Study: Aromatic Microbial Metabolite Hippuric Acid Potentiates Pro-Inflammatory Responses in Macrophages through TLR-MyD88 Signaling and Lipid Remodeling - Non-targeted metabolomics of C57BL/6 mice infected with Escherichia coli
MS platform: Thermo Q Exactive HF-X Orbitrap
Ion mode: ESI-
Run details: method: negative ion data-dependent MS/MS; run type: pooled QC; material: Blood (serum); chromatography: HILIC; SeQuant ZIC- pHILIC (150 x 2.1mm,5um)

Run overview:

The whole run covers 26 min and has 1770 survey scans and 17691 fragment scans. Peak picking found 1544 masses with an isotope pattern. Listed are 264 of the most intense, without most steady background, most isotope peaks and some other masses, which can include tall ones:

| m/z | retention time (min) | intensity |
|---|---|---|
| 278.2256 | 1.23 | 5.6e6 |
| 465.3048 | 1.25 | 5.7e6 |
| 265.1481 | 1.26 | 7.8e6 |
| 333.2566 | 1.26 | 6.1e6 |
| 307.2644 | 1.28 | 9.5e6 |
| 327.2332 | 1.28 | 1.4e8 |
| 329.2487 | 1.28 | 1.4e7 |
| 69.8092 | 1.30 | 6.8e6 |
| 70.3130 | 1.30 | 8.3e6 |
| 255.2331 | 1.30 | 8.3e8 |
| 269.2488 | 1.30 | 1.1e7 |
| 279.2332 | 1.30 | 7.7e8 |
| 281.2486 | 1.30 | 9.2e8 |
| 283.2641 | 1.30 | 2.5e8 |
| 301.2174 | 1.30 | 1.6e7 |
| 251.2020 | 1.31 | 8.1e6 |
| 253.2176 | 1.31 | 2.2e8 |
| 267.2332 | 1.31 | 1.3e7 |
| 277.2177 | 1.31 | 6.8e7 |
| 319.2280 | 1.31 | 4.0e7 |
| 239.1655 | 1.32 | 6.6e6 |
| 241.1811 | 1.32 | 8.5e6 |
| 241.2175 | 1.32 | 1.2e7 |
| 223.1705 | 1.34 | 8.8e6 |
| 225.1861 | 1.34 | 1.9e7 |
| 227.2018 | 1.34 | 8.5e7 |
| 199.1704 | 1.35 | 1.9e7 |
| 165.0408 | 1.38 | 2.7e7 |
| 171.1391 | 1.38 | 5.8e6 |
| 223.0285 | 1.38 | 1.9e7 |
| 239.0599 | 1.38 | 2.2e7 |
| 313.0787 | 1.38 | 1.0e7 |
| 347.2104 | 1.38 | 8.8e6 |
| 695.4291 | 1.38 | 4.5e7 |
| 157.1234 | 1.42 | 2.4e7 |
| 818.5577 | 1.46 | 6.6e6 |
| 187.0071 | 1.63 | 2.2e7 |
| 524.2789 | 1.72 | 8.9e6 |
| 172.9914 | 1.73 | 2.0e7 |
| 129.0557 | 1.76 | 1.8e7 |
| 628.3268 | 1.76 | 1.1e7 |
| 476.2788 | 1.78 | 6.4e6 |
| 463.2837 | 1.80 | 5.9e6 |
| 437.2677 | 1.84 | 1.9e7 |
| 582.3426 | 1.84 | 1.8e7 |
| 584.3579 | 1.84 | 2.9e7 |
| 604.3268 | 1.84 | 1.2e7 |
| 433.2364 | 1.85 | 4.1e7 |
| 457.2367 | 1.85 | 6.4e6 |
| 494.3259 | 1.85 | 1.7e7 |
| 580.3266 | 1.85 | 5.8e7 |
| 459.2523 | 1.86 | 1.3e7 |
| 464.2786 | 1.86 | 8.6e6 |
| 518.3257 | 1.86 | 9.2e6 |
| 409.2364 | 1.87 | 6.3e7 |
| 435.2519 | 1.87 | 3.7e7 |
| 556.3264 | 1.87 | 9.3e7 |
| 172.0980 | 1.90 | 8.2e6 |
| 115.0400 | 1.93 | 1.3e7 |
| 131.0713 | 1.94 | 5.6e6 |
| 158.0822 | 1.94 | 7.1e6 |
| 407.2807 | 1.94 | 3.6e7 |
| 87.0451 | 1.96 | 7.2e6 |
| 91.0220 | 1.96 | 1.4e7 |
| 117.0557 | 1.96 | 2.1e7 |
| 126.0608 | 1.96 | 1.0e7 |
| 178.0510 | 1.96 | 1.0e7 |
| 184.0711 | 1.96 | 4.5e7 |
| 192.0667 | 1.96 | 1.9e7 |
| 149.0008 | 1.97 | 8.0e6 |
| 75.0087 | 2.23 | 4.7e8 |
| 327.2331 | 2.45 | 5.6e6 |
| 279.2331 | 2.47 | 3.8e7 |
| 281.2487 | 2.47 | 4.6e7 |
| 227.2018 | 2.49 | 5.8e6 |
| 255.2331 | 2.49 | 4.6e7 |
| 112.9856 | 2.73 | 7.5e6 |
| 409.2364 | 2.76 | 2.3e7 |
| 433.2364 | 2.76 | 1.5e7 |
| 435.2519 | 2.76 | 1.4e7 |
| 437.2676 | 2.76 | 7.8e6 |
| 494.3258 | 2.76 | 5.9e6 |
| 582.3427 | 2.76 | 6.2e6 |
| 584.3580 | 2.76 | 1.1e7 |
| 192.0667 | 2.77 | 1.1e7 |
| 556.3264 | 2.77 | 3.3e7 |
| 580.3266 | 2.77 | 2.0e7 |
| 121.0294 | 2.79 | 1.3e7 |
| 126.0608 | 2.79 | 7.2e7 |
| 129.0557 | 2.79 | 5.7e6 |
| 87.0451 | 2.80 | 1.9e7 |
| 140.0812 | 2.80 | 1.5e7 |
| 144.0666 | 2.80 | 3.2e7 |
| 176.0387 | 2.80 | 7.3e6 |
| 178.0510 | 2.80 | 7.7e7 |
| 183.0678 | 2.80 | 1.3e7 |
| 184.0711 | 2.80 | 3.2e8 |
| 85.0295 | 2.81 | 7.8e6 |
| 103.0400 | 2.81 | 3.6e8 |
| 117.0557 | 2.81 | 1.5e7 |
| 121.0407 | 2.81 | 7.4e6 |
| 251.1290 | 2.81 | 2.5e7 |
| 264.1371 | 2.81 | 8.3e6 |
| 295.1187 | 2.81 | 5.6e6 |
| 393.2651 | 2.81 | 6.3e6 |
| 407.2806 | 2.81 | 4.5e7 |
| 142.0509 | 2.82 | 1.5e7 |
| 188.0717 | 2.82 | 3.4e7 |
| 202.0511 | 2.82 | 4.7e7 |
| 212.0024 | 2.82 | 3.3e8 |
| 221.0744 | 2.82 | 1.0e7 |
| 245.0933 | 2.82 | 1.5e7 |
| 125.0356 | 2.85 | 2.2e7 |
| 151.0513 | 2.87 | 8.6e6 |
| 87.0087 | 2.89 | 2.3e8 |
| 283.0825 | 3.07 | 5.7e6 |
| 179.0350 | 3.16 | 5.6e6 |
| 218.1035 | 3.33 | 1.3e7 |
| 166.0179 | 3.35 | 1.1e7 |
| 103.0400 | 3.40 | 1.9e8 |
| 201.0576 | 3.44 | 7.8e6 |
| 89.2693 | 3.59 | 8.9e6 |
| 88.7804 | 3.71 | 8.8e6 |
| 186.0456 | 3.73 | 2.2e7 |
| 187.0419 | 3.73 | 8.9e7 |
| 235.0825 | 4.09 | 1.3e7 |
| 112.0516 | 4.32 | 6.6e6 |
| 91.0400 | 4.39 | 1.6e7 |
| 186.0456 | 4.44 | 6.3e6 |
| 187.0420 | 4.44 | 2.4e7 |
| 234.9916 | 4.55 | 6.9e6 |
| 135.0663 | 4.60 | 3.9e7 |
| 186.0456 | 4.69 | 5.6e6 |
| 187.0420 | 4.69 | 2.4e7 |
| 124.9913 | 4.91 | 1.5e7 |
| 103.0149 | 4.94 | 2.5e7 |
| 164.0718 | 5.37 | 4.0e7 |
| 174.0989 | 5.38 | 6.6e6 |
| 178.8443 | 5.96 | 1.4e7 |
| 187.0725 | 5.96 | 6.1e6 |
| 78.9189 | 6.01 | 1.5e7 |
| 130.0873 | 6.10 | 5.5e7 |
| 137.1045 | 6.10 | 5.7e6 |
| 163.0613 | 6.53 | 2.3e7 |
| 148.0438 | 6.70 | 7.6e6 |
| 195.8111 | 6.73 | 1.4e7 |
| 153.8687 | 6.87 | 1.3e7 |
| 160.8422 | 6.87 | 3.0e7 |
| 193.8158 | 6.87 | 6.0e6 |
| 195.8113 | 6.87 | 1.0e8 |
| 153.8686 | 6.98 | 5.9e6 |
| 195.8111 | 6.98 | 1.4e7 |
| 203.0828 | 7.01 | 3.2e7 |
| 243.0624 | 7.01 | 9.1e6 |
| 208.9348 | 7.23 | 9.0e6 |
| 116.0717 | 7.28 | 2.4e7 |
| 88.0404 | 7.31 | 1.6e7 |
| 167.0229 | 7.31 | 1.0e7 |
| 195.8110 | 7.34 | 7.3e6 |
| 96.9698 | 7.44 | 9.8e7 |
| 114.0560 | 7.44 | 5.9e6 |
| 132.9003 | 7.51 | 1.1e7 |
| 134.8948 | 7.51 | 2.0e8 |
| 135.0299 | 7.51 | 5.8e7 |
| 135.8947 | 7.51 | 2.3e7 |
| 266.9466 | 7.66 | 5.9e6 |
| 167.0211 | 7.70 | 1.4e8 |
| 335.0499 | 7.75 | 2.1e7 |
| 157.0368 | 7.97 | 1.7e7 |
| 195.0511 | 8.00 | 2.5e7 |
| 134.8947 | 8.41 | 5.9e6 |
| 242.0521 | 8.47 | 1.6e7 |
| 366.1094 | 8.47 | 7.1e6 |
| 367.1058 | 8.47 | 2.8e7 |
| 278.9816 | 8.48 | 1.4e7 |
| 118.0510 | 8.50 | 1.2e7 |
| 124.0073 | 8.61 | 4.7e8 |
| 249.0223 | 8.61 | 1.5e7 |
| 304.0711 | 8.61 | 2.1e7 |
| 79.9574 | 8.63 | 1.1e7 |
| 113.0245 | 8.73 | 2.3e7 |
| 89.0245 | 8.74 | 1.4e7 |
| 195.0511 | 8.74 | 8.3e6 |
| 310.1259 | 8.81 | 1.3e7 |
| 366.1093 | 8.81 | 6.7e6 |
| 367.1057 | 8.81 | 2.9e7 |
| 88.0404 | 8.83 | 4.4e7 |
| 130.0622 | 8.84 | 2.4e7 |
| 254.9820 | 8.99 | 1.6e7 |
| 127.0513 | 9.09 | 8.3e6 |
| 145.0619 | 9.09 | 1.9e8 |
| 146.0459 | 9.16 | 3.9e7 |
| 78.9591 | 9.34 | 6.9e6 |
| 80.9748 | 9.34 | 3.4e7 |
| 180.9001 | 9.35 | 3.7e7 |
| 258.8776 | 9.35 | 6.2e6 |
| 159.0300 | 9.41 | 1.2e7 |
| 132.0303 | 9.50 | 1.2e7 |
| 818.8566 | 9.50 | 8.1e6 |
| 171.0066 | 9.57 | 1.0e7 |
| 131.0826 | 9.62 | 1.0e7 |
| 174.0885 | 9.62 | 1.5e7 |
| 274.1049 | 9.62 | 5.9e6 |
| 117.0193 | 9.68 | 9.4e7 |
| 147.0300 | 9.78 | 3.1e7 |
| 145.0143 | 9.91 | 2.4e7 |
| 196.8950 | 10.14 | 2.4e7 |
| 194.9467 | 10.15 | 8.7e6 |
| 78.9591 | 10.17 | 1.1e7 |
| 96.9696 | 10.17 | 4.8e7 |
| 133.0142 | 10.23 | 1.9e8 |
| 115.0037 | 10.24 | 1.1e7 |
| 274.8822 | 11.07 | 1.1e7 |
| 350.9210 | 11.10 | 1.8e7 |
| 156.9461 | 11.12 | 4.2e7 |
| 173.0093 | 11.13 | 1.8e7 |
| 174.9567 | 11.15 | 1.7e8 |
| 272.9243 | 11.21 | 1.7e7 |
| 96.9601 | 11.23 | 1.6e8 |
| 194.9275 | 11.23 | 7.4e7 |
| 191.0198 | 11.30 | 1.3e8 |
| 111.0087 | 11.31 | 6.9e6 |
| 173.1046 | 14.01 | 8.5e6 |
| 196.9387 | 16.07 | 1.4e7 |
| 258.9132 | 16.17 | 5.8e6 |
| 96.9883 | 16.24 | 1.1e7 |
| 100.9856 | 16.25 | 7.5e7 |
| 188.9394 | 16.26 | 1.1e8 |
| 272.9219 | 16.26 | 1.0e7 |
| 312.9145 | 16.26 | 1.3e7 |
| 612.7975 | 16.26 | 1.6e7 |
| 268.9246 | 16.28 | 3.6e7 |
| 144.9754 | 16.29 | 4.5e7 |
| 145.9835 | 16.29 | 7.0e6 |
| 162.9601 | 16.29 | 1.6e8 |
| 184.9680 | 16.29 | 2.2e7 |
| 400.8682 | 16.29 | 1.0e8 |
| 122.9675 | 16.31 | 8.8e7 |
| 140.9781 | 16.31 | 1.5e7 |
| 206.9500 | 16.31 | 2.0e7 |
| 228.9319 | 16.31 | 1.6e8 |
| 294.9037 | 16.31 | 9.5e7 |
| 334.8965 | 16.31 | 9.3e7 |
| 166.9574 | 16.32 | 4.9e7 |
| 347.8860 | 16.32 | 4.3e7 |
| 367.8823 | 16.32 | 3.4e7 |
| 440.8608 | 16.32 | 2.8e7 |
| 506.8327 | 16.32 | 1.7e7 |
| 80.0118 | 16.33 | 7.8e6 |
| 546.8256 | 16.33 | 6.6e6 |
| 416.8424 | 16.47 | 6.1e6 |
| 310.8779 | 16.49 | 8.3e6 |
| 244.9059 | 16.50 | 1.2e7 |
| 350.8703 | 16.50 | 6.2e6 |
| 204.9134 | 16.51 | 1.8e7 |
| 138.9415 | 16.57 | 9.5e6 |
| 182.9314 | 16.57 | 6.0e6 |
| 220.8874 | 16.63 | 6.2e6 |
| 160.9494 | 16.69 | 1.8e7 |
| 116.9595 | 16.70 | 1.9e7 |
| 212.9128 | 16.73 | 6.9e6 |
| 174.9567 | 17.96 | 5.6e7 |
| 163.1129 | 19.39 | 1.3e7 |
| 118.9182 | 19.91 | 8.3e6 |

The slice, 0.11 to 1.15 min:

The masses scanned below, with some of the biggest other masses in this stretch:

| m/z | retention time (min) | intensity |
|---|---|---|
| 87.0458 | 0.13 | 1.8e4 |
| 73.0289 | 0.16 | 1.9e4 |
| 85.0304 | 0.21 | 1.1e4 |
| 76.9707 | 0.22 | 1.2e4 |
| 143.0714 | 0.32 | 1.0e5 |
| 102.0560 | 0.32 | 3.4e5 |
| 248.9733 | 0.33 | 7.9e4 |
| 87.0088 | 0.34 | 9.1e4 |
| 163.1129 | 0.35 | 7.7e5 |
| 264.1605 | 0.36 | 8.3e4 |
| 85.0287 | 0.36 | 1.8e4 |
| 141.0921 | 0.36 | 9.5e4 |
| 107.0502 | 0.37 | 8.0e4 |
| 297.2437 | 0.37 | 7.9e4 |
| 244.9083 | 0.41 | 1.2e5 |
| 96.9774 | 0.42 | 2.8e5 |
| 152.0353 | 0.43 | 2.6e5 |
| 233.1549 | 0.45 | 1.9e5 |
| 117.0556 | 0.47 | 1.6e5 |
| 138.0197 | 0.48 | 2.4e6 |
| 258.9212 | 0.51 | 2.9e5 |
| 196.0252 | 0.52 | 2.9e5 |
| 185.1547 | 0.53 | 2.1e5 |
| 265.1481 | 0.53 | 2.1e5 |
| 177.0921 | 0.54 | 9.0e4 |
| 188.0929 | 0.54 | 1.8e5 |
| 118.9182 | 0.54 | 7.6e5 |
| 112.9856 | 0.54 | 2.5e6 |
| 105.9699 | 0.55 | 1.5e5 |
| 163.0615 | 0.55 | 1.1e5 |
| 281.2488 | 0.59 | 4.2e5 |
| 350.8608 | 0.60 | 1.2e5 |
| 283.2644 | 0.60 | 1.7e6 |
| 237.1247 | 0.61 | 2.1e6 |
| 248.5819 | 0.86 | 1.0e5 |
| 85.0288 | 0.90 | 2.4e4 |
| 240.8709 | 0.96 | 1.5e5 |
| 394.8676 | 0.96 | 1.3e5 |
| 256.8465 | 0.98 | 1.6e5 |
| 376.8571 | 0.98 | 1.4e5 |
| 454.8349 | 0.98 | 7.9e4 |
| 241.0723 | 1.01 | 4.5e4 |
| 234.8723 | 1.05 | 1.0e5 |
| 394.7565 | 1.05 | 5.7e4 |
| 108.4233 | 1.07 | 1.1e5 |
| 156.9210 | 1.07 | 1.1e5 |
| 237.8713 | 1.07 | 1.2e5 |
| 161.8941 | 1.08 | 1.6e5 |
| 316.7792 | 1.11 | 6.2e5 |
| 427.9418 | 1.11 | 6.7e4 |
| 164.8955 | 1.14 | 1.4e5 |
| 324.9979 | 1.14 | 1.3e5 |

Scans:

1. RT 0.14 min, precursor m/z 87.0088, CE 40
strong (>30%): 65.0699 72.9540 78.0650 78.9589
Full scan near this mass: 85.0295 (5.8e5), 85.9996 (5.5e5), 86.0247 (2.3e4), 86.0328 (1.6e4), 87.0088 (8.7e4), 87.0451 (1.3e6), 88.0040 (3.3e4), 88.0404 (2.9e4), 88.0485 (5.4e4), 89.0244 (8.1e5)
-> Tentative composition C3H3O3-. The spectrum may be mixed.

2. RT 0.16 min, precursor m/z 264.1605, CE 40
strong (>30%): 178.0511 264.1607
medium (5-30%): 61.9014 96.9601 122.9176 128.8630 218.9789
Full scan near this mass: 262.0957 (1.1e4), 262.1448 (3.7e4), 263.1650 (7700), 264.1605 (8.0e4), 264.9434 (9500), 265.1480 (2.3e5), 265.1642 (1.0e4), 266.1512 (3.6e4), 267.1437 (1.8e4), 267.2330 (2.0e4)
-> Tentative composition C15H22NO3-.
Annotated peaks:
- 178.0511: C9H8NO3-
- 264.1607: C15H22NO3- (precursor)

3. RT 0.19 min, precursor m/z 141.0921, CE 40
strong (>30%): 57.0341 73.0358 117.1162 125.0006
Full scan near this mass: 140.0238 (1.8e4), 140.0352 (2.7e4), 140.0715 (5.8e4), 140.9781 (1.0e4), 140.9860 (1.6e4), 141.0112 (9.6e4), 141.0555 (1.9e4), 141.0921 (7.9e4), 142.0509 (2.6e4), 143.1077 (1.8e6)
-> Ion C8H13O2-, likely [M-H]- of C8H14O2; structure open. The spectrum may be mixed.

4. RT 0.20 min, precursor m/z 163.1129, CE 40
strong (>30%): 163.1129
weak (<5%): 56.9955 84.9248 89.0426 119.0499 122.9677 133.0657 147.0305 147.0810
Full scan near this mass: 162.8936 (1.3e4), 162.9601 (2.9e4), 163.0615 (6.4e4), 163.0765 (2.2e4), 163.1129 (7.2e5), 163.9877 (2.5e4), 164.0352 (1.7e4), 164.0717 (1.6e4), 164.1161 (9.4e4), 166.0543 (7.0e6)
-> Ion C11H15O-, likely [M-H]- of C11H16O; structure open.
Annotated peaks:
- 119.0499: C8H7O-
- 133.0657: C9H9O-
- 147.0810: C10H11O-
- 163.1129: C11H15O- (precursor)
Structure candidates for C11H16O [M-H]-, most likely first:
- 4-tert-Amylphenol, CCC(C)(C)c1ccc(O)cc1: 0.19
- 3-butan-2-yl-2-methylphenol, CCC(C)c1cccc(O)c1C: 0.13
- 3-butan-2-yl-4-methylphenol, CCC(C)c1cc(O)ccc1C: 0.10
- 4-butan-2-yl-3-methylphenol, CCC(C)c1ccc(O)cc1C: 0.06
- other: 0.52

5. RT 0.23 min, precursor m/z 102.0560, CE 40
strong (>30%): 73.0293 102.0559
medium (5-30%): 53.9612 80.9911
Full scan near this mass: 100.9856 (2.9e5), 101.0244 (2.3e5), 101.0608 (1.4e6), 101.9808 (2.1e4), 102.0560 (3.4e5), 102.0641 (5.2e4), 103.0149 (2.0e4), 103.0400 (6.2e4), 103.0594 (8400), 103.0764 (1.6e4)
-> Ion C4H8NO2-, likely [M-H]- of C4H9NO2; structure open.
Annotated peaks:
- 73.0293: C3H5O2-
- 102.0559: C4H8NO2- (precursor)
Structure candidates for C4H9NO2 [M-H]-, most likely first:
- 3-aminoisobutanoic acid, CC(CN)C(=O)O: 0.14
- other: 0.86

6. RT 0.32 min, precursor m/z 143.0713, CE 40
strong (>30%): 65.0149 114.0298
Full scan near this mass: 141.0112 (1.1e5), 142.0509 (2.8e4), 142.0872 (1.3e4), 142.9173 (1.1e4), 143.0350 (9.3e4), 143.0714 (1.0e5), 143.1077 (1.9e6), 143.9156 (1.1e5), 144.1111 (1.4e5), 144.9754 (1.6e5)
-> Tentative composition C7H11O3-. This scan alone may not settle the call. The spectrum may be mixed.

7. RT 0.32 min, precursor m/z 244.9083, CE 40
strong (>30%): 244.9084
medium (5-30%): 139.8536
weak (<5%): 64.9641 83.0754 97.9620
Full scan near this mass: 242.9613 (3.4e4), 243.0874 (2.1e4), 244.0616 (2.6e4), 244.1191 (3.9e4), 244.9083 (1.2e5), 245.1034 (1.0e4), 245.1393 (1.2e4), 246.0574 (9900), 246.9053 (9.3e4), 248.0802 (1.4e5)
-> Tentative composition C8Cl3N2O-.

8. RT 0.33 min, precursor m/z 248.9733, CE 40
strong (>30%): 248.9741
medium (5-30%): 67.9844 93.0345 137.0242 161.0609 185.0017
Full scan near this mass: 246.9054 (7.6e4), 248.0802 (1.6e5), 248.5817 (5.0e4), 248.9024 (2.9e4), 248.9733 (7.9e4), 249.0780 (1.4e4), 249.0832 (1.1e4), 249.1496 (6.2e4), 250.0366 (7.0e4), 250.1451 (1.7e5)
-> No formula scored well. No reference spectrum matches. The spectrum may be mixed.

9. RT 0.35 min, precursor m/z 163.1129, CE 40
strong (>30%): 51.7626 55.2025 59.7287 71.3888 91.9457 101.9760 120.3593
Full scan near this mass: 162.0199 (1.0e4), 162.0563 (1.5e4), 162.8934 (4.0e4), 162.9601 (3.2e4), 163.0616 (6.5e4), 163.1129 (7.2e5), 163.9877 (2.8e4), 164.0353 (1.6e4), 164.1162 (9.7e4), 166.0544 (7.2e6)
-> Composition C11H15O-; not identified further. This scan alone may not settle the call. Some main peaks are unassigned, so the spectrum may be mixed.

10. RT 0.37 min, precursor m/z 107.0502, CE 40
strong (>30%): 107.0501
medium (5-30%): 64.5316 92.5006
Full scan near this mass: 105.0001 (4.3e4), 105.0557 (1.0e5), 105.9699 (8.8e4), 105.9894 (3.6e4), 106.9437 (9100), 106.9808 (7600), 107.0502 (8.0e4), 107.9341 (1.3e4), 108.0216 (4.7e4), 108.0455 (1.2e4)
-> Tentative composition C7H7O-. Possibly formed in the source.

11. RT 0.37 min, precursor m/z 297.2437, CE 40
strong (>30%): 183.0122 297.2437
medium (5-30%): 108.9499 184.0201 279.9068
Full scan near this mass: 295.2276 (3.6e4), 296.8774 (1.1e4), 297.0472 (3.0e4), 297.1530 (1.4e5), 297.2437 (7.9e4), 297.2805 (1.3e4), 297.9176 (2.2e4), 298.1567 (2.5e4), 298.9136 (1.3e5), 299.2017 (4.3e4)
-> Tentative composition C18H33O3-. The spectrum may be mixed.

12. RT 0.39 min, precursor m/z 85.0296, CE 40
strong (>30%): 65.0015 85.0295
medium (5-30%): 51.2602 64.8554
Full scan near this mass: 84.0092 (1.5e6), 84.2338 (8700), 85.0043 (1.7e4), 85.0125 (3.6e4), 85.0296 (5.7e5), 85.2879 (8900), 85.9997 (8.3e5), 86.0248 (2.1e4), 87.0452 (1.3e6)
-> Tentative composition C4H5O2-. Possibly formed in the source.

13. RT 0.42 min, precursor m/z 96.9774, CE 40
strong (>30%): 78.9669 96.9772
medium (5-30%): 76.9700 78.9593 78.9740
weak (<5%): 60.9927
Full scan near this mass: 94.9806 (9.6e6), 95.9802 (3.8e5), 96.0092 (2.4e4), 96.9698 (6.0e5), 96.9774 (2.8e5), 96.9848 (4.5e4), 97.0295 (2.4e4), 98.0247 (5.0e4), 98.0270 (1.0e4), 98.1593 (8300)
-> Reads as inorganic or metal-containing ion. The spectrum may be mixed.

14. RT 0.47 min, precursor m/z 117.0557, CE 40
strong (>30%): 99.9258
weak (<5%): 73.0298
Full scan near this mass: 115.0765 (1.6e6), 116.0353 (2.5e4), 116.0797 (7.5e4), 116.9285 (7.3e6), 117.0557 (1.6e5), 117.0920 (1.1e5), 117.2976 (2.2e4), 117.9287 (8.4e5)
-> Tentative composition C5H9O3-. The spectrum may be mixed.

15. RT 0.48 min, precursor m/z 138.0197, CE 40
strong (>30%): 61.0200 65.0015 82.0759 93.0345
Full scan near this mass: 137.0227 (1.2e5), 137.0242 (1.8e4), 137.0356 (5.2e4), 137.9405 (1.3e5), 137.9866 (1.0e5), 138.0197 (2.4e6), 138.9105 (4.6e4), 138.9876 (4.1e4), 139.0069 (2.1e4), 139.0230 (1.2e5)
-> Tentative composition C6H4NO3-.

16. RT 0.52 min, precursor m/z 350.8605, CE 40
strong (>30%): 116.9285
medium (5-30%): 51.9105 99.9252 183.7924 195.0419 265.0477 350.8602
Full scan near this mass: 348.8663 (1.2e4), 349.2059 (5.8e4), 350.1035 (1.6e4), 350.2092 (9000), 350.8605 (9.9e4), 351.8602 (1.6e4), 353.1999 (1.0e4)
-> Reads as inorganic or metal-containing ion.

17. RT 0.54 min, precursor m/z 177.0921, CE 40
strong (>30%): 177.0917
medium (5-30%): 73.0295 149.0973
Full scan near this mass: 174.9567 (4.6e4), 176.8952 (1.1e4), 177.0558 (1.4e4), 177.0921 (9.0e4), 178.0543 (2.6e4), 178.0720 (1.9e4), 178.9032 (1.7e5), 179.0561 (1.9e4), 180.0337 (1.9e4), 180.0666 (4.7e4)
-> Ion C11H13O2-, likely [M-H]- of C11H14O2; structure open.
Annotated peaks:
- 73.0295: C3H5O2-
- 149.0973: C10H13O-
- 177.0917: C11H13O2- (precursor)
Structure candidates for C11H14O2 [M-H]-, most likely first:
- 4-tert-Butylbenzoic acid, CC(C)(C)c1ccc(C(=O)O)cc1: 0.12
- 3-tert-Butyl-2-hydroxybenzaldehyde, CC(C)(C)c1cccc(C=O)c1O: 0.03
- other: 0.85

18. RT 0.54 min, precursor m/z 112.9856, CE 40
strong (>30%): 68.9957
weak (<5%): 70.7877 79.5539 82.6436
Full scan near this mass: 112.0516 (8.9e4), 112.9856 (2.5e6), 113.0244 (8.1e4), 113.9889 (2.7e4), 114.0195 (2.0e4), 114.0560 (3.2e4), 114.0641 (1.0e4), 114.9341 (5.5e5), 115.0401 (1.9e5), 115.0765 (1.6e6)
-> Likely Trifluoroacetic acid, O=C(O)C(F)(F)F (C2HF3O2, [M-H]-). Likely class: Carboxylic acids and derivatives. This scan alone may not settle the call.
Annotated peaks:
- 68.9957: CF3-
Structure candidates for C2HF3O2 [M-H]-, most likely first:
- Trifluoroacetic acid, O=C(O)C(F)(F)F: 0.72
- other: 0.28

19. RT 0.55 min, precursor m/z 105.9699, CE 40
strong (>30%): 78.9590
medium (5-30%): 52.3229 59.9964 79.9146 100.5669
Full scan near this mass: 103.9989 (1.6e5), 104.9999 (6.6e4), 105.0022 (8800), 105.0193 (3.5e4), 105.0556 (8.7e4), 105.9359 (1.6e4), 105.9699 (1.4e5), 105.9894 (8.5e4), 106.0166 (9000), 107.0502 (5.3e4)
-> Tentative composition CHNO3P-.
Annotated peaks:
- 78.9590: O3P-
Structure candidates for CH2NO3P [M-H]-, most likely first:
- cyanophosphonic acid, N#CP(=O)(O)O: 0.40
- other: 0.60

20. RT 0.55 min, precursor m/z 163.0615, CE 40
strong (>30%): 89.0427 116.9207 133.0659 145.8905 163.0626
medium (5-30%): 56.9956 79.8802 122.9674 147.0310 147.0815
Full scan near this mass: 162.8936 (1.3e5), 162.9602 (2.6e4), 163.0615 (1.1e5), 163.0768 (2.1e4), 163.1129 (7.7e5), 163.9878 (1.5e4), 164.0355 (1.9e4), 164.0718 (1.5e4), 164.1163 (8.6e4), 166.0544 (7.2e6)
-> Tentative composition C6H11O5-. This ion alone may not settle the call. The spectrum may be mixed.

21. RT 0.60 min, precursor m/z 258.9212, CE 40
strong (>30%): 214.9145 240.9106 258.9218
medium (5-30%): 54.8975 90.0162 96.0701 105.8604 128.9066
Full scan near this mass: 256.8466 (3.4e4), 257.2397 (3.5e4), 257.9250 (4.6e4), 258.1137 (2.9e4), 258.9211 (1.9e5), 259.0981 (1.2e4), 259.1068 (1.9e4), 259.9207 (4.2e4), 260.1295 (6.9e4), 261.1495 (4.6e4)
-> Reads as inorganic or metal-containing ion.

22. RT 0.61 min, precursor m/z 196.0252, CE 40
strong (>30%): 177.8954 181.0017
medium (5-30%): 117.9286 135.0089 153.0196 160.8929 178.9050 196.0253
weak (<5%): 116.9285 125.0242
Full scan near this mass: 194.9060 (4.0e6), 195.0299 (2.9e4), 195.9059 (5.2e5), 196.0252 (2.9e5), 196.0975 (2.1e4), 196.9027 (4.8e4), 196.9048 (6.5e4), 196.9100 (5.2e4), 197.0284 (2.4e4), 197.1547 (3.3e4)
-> Ion C8H6NO5-, likely [M-H]- of C8H7NO5; structure open. The spectrum may be mixed.

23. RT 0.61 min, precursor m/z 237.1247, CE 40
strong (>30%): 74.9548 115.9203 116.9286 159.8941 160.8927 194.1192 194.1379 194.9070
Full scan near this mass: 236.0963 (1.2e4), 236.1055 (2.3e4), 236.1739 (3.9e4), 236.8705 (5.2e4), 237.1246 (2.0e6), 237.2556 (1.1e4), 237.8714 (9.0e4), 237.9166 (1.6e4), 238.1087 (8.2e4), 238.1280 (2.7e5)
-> Ion C12H17N2O3-, likely [M-H]- of C12H18N2O3; structure open. Some main peaks are unassigned, so the spectrum may be mixed.

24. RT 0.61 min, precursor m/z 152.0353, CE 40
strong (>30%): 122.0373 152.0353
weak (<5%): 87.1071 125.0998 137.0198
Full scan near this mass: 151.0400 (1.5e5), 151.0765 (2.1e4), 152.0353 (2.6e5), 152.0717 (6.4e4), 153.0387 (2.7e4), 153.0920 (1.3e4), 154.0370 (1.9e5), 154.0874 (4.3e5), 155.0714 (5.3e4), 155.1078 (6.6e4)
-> Ion C7H6NO3-, likely [M-H]- of C7H7NO3; structure open.

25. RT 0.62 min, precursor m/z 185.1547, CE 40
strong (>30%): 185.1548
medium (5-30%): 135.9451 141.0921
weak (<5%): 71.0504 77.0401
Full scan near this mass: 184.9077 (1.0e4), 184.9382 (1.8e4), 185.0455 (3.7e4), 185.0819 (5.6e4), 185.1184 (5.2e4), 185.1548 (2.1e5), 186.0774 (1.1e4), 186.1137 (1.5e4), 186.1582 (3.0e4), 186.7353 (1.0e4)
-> Ion C11H21O2-, likely [M-H]- of C11H22O2; structure open.
Annotated peaks:
- 71.0504: C4H7O-
- 77.0401: C6H5-
- 141.0921: C8H13O2-
- 185.1548: C11H21O2- (precursor)

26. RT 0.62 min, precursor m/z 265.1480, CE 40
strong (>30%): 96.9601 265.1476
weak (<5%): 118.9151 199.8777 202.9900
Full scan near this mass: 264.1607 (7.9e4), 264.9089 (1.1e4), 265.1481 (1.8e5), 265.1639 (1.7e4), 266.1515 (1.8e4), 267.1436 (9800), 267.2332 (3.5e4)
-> Ion C12H25O4S-, likely [M-H]- of C12H26O4S; structure open. Likely class: Organic sulfuric acids and derivatives.
Annotated peaks:
- 96.9601: HO4S-
- 265.1476: C12H25O4S- (precursor)

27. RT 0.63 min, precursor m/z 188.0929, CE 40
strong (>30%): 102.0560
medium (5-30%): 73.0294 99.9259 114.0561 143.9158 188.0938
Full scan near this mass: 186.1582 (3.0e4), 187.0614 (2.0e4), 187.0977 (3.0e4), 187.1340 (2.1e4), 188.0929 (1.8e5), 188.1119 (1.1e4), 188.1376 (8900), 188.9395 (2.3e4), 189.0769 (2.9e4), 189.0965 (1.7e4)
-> Composition C8H14NO4-; not identified further. Likely class: Carboxylic acids and derivatives.
Annotated peaks:
- 73.0294: C3H5O2-
- 102.0560: C4H8NO2-
- 114.0561: C5H8NO2-
- 188.0938: C8H14NO4- (precursor)

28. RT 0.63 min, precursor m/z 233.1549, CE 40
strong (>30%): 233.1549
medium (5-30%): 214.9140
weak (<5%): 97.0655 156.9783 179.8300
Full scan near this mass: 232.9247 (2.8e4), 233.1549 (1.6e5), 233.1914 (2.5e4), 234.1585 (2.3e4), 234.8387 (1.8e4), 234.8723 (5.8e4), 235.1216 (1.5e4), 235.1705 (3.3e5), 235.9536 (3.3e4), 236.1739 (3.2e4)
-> Composition C15H21O2-; not identified further.

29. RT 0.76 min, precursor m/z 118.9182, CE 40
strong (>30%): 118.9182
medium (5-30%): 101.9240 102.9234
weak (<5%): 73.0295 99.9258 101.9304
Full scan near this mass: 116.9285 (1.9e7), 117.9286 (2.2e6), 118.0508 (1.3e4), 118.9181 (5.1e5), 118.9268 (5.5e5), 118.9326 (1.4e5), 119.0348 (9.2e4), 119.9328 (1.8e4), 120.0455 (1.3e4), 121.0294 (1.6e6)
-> Reads as inorganic or metal-containing ion. The spectrum may be mixed.

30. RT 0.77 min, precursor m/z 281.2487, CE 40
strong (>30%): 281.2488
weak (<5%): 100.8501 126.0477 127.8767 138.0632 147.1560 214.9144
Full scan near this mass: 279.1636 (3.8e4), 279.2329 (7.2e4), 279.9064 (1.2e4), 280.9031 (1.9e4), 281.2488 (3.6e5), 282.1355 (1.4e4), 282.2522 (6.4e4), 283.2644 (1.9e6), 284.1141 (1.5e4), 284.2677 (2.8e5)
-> Tentative composition C18H33O2-.

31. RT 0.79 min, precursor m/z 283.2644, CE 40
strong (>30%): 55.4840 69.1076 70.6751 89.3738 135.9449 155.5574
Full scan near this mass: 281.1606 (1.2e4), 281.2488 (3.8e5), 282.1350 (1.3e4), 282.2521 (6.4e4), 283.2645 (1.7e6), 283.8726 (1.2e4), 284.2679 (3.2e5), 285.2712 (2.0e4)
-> Tentative composition C18H35O2-. This scan alone may not settle the call. Some main peaks are unassigned, so the spectrum may be mixed.

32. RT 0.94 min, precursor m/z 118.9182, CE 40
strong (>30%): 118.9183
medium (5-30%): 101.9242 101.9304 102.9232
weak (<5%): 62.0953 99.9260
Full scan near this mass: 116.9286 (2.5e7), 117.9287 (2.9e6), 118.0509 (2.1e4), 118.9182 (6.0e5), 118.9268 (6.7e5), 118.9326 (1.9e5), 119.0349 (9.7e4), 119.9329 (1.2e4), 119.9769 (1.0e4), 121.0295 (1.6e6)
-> Reads as inorganic or metal-containing ion. The spectrum may be mixed.

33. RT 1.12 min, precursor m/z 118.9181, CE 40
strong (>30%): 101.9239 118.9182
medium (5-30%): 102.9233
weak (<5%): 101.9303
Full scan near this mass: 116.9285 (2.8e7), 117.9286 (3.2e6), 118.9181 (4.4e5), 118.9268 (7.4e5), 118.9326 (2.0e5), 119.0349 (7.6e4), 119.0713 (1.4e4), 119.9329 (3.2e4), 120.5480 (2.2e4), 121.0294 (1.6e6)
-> Reads as inorganic or metal-containing ion. The spectrum may be mixed.

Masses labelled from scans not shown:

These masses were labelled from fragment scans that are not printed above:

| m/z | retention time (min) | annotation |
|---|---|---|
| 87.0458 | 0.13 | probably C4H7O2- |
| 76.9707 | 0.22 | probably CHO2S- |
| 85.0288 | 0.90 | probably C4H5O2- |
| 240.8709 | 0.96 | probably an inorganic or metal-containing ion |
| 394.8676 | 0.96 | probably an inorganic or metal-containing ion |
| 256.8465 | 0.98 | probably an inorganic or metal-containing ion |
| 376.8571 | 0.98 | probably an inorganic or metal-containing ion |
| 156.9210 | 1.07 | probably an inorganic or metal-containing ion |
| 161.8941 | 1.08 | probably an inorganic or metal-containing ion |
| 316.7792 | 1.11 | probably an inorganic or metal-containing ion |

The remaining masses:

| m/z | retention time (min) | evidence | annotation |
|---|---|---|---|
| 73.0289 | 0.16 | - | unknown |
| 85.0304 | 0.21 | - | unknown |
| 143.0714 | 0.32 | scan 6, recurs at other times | tentatively C7H11O3- (the spectrum may be mixed) (perhaps background, or a peak's tail) |
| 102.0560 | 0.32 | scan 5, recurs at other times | probably C4H9NO2 [M-H]- (perhaps background, or a peak's tail) |
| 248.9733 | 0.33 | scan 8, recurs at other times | unknown (perhaps background, or a peak's tail) |
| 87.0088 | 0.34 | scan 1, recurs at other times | tentatively C3H3O3- (the spectrum may be mixed) (perhaps background, or a peak's tail) |
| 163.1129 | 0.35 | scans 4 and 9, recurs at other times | probably C11H16O [M-H]- (perhaps background, or a peak's tail) |
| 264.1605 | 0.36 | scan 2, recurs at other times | tentatively C15H22NO3- (perhaps background, or a peak's tail) |
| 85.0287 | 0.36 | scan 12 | tentatively C4H5O2- |
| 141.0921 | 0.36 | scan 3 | probably C8H14O2 [M-H]- (the spectrum may be mixed) |
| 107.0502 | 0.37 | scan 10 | tentatively C7H7O- |
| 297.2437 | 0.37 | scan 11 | tentatively C18H33O3- (the spectrum may be mixed) |
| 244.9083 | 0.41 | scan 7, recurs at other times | tentatively C8Cl3N2O- (perhaps background, or a peak's tail) |
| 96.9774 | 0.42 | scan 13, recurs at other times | probably an inorganic or metal-containing ion (perhaps background, or a peak's tail) |
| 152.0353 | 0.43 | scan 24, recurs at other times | probably C7H7NO3 [M-H]- (perhaps background, or a peak's tail) |
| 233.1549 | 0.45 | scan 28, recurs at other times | probably C15H21O2- (perhaps background, or a peak's tail) |
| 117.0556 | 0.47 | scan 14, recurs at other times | tentatively C5H9O3- (the spectrum may be mixed) (perhaps background, or a peak's tail) |
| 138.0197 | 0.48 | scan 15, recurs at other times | tentatively C6H4NO3- (perhaps background, or a peak's tail) |
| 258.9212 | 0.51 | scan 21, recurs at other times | probably an inorganic or metal-containing ion (perhaps background, or a peak's tail) |
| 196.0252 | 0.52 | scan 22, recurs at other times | probably C8H7NO5 [M-H]- (the spectrum may be mixed) (perhaps background, or a peak's tail) |
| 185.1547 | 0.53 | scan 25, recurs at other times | probably C11H22O2 [M-H]- (perhaps background, or a peak's tail) |
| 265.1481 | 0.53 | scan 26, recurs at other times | probably C12H26O4S [M-H]- (perhaps background, or a peak's tail) |
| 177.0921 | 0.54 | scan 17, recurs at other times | probably C11H14O2 [M-H]- (perhaps background, or a peak's tail) |
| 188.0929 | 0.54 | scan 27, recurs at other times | C8H14NO4- (perhaps background, or a peak's tail) |
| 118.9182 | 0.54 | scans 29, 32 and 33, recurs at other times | probably an inorganic or metal-containing ion (perhaps background, or a peak's tail) |
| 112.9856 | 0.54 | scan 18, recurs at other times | likely Trifluoroacetic acid, C2HF3O2 [M-H]-, usually a lab contaminant (perhaps background, or a peak's tail) |
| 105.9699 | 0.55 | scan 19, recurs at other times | tentatively CHNO3P- (perhaps background, or a peak's tail) |
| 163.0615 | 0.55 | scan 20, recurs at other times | tentatively C6H11O5- (the spectrum may be mixed) (perhaps background, or a peak's tail) |
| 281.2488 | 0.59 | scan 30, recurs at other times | tentatively C18H33O2- (perhaps background, or a peak's tail) |
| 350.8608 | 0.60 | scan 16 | probably an inorganic or metal-containing ion |
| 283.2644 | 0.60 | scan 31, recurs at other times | tentatively C18H35O2- (the spectrum may be mixed) (perhaps background, or a peak's tail) |
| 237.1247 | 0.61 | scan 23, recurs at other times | probably C12H18N2O3 [M-H]- (the spectrum may be mixed) (perhaps background, or a peak's tail) |
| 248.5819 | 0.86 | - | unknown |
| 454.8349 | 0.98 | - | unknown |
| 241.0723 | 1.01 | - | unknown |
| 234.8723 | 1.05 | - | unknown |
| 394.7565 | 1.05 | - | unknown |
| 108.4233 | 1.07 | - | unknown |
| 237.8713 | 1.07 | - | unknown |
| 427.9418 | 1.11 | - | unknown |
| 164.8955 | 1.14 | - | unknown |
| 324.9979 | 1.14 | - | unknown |